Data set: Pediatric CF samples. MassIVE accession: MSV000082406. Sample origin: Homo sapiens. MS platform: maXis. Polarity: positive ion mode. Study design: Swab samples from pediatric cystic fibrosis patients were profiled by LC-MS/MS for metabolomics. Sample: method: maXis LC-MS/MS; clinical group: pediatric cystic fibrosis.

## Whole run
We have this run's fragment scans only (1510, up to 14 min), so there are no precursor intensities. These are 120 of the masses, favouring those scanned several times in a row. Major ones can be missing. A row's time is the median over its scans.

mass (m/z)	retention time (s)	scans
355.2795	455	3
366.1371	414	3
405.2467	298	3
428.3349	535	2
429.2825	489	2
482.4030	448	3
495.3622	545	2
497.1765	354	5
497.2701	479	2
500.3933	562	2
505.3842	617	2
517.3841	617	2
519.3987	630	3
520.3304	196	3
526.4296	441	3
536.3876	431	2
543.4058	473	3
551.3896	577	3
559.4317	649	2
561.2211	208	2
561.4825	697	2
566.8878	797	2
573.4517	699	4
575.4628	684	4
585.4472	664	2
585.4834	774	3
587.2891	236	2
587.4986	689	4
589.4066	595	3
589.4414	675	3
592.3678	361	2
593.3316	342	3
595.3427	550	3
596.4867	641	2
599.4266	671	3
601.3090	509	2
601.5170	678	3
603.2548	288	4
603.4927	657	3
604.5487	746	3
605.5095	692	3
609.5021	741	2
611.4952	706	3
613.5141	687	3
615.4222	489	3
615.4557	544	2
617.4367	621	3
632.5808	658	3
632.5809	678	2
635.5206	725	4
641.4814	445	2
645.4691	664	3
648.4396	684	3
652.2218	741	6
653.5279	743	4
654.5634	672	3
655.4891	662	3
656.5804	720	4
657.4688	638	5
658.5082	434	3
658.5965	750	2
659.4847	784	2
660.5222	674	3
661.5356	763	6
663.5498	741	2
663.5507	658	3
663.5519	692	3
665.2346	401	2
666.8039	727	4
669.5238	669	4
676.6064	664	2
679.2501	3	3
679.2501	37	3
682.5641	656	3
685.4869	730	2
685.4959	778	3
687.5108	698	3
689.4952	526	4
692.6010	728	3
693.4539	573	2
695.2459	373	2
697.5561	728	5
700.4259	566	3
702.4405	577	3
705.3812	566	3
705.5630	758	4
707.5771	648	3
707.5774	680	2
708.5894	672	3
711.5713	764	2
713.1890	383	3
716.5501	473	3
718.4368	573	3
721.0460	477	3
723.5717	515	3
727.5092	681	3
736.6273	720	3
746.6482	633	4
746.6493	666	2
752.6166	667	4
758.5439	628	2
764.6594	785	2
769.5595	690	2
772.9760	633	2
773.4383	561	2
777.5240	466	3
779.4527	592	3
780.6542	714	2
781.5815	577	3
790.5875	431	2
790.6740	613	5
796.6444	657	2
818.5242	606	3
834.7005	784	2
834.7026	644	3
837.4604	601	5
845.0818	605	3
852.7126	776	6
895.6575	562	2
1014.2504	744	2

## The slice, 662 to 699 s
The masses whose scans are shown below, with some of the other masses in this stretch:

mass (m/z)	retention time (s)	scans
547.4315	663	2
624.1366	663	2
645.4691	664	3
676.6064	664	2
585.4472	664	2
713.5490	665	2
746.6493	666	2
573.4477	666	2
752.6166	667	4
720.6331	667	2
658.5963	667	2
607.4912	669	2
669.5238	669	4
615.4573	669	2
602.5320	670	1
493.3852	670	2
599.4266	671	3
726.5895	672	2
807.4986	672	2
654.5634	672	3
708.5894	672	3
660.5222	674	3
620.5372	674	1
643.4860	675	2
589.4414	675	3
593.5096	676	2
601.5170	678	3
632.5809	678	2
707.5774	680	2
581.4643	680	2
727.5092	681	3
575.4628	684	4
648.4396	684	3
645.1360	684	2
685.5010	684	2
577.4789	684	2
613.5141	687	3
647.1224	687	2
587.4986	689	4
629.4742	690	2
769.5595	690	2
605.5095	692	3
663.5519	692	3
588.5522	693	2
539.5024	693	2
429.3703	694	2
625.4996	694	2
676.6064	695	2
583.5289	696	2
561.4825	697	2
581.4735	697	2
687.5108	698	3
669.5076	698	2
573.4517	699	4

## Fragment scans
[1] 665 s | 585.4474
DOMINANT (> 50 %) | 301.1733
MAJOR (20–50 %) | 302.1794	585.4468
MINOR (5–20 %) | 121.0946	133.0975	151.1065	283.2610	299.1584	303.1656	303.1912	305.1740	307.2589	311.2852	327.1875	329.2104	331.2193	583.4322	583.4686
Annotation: Ion formula probably C37H61O5+. This scan alone may not settle the call. Some main peaks are unassigned, so the spectrum may be mixed.

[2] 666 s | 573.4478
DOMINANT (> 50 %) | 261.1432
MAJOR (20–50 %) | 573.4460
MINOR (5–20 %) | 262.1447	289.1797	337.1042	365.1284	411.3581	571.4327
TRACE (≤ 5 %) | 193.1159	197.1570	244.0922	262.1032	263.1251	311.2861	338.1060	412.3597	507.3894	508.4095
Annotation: Ion formula probably C36H61O5+. This scan alone may not settle the call. Some main peaks are unassigned, so the spectrum may be mixed.

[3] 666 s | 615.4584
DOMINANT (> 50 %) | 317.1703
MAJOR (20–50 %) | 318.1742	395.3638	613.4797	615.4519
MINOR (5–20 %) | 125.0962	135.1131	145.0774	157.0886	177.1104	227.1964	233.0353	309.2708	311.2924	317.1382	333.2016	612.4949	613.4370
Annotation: Ion formula probably C36H64NaO6+. This scan alone may not settle the call. (p = 0.80).
Assigned peaks: 615.4519 C36H64NaO6+ (precursor); 333.2016 C18H30NaO4+; 317.1703 C17H26NaO4+; 311.2924 C20H39O2+; 125.0962 C8H13O+

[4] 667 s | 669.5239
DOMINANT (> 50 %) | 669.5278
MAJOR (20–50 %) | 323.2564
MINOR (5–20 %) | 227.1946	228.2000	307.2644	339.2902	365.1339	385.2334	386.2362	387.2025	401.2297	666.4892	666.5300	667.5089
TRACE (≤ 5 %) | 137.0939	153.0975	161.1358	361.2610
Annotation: No formula scored well. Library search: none.

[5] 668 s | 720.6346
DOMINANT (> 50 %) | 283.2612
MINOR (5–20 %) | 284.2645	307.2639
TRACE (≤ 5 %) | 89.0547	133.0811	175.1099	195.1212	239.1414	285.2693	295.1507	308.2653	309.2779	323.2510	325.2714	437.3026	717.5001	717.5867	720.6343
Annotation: Tentatively CCCCCCCCCCCCCCCC(=O)OCCOCCOCCOCCOCCOCCOCCCCCCCCCCCCC or a related isomer (C41H82O8, [M+NH4]+). (p = 0.64).
Assigned peaks: 720.6343 C41H86NO8+ (precursor); 283.2612 C18H35O2+

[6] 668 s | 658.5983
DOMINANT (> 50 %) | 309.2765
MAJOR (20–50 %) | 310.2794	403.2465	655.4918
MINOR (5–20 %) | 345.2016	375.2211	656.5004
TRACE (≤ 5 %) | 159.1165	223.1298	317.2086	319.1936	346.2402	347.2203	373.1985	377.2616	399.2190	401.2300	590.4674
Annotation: Formula candidates: C39H80NO6+, score 0.12. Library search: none.

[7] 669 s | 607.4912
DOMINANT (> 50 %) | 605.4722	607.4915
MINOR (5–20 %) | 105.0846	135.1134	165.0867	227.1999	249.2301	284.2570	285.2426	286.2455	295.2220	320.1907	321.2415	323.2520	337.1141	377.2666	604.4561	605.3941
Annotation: Ion formula probably C37H67O6+.

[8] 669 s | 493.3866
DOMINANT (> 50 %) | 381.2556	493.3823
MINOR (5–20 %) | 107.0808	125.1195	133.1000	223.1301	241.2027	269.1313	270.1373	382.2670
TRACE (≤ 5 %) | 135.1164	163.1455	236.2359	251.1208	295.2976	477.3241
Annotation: Ion formula probably C28H54NaO5+. This scan alone may not settle the call.

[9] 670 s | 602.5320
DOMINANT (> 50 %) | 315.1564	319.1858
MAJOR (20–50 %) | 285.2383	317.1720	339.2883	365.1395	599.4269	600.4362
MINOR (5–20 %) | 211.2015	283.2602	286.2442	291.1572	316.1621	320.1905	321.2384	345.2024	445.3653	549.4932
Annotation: No formula scored well. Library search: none.

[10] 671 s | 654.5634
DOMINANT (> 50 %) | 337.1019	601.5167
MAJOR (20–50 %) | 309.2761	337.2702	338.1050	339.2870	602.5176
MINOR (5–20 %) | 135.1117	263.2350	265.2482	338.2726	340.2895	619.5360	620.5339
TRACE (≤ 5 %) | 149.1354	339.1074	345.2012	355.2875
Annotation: Ion formula probably C39H76NO6+.

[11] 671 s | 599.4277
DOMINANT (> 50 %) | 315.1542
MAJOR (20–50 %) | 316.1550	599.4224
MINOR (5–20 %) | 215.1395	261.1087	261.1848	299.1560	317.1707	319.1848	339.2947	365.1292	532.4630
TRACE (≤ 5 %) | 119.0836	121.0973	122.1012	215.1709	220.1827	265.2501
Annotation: Ion formula probably C37H59O6+. This scan alone may not settle the call. Some main peaks are unassigned, so the spectrum may be mixed.

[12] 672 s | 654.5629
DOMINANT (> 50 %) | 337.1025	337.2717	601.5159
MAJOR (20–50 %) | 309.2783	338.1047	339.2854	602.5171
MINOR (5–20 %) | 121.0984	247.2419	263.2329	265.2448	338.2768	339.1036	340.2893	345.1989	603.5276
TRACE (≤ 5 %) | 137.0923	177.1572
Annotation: Ion formula probably C39H76NO6+.

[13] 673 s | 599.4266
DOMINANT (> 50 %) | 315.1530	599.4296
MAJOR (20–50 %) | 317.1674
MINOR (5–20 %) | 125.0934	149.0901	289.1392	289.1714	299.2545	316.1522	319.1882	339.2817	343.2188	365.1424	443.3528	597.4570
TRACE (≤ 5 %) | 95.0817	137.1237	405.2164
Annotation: Ion formula probably C37H59O6+. This scan alone may not settle the call. Some main peaks are unassigned, so the spectrum may be mixed.

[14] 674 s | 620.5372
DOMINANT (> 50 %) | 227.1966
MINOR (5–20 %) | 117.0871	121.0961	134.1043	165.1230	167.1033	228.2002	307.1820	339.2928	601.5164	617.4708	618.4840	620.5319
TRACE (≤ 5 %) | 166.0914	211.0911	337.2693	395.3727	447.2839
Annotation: Small ions: 165.1230 C6H17N2O3+, 121.0961 C4H13N2O2+. No formula scored well. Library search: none.

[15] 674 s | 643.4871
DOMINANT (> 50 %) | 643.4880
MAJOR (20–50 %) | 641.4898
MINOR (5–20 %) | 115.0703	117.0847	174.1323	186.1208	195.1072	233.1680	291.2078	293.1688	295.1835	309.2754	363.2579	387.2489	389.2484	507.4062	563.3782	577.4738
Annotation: Ion formula probably C38H68NaO6+. This scan alone may not settle the call.

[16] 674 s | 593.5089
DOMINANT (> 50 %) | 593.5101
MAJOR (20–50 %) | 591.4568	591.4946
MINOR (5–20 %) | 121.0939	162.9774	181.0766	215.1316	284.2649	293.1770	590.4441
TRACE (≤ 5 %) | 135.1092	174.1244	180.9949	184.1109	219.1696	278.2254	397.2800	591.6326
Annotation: Ion formula probably C35H70NaO5+. Another ion of the same compound would help confirm this.

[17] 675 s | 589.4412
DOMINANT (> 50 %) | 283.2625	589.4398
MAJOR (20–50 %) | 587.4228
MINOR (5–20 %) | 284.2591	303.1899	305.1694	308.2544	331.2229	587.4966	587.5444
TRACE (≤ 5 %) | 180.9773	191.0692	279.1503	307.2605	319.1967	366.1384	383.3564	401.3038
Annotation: No formula scored well. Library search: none.

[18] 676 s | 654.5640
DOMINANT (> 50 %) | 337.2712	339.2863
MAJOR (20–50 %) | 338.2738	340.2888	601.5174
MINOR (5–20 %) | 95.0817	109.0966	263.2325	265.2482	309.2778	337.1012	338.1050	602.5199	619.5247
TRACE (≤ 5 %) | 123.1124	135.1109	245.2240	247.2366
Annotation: Ion formula probably C39H76NO6+.

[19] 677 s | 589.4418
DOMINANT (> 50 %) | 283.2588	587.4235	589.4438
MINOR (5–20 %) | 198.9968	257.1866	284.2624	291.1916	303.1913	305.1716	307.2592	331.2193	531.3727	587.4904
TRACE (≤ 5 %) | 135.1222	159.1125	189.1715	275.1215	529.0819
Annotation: Ion formula probably C36H61O6+. This scan alone may not settle the call. Some main peaks are unassigned, so the spectrum may be mixed.

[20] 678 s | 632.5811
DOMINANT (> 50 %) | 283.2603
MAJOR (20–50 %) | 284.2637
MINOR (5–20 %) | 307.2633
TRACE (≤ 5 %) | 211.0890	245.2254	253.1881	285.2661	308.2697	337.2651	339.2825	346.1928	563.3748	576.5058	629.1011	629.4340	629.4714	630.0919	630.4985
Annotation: Ion formula C37H78NO6+; adduct and structure open. This scan alone may not settle the call. Some main peaks are unassigned, so the spectrum may be mixed.

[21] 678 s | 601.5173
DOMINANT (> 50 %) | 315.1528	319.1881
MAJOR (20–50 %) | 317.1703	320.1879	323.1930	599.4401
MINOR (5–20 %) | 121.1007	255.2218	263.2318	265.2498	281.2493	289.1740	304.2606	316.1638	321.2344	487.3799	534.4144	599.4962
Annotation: Ion formula probably C39H69O4+. Some main peaks are unassigned, so the spectrum may be mixed.

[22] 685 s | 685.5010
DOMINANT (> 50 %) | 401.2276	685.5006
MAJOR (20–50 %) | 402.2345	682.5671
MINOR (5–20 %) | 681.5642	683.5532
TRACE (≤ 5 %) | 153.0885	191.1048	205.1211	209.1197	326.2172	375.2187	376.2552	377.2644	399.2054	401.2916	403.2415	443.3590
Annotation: Ion formula probably C40H70NaO7+. (p = 0.64).
Assigned peaks: 685.5006 C40H70NaO7+ (precursor); 402.2345 C22H35NaO5+•; 401.2276 C22H34NaO5+

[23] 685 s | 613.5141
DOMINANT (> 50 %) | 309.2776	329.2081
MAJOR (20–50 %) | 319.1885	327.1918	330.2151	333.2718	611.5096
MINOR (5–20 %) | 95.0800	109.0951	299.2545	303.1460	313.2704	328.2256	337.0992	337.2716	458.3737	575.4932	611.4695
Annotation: C38H70NaO4+; most likely C38H70O4 as [M+Na]+. No structure assigned. (p = 0.78).
Possible structures for C38H70O4 [M+Na]+ (probability): Polyoxyethylene dioleate, CCCCCCCCC=CCCCCCCCC(=O)OCCOC(=O)CCCCCCCC=CCCCCCCCC: 47%; Coixenolide, CCCCCCC=CCCCCCCCCCC(=O)OC(C)C(C)OC(=O)CCCCCCCC=CCCCCCC: 13%; not listed: 40%
Assigned peaks: 330.2151 C19H31NaO3+•; 329.2081 C19H30NaO3+; 309.2776 C20H37O2+

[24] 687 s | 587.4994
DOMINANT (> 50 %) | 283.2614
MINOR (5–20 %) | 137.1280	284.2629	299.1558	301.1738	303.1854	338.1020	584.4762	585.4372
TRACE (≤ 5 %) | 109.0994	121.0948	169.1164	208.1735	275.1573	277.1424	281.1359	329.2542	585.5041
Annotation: Ion formula probably C36H68NaO4+. This scan alone may not settle the call. (p = 0.85).
Assigned peaks: 283.2614 C18H35O2+

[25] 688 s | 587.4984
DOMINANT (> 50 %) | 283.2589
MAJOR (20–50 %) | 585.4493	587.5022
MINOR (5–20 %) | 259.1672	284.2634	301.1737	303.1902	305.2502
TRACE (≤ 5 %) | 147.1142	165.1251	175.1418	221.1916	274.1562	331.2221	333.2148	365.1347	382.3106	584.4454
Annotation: Ion formula probably C36H68NaO4+. Some main peaks are unassigned, so the spectrum may be mixed.

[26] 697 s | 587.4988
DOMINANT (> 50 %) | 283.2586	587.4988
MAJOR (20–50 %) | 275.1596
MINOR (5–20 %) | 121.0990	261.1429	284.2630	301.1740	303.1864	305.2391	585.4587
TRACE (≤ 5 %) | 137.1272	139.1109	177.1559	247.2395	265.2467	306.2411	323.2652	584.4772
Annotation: Ion formula probably C36H68NaO4+. Some main peaks are unassigned, so the spectrum may be mixed.

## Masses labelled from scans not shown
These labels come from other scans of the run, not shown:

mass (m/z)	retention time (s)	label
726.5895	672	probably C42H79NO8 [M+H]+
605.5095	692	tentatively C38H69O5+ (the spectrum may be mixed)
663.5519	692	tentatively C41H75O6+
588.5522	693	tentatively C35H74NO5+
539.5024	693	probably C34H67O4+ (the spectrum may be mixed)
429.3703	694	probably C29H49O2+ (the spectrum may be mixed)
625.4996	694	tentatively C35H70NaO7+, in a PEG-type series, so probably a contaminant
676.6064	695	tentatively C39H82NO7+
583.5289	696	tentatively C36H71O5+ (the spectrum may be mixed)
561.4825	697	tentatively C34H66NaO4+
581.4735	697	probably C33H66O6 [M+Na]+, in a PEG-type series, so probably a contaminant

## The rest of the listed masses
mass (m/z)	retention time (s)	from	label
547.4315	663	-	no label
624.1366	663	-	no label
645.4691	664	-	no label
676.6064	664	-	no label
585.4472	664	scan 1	tentatively C37H61O5+ (the spectrum may be mixed)
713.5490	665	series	probably a PEG-type polymer or detergent, one of a series 44.026 Da apart in neutral mass
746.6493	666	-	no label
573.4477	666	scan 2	tentatively C36H61O5+ (the spectrum may be mixed)
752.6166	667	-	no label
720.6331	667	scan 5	tentatively CCCCCCCCCCCCCCCC(=O)OCCOCCOCCOCCOCCOCCOCCCCCCCCCCCCC or an isomer, C41H82O8 [M+NH4]+, usually a lab contaminant
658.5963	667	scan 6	no label
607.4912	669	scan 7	tentatively C37H67O6+
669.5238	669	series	probably a PEG-type polymer or detergent, one of a series 44.026 Da apart in neutral mass
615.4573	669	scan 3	tentatively C36H64NaO6+
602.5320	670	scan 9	no label
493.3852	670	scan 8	tentatively C28H54NaO5+
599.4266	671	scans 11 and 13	tentatively C37H59O6+ (the spectrum may be mixed)
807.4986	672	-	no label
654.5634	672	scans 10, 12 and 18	tentatively C39H76NO6+
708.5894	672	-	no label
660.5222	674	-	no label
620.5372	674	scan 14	no label
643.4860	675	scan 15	tentatively C38H68NaO6+
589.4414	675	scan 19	tentatively C36H61O6+ (the spectrum may be mixed)
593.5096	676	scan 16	tentatively C35H70NaO5+
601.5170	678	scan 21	tentatively C39H69O4+ (the spectrum may be mixed)
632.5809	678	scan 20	probably C37H78NO6+ (the spectrum may be mixed)
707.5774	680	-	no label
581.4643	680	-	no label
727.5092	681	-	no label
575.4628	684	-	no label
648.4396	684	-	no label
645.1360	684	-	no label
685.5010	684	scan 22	tentatively C40H70NaO7+
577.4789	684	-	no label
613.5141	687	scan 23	probably C38H70O4 [M+Na]+
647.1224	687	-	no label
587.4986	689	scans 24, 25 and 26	tentatively C36H68NaO4+
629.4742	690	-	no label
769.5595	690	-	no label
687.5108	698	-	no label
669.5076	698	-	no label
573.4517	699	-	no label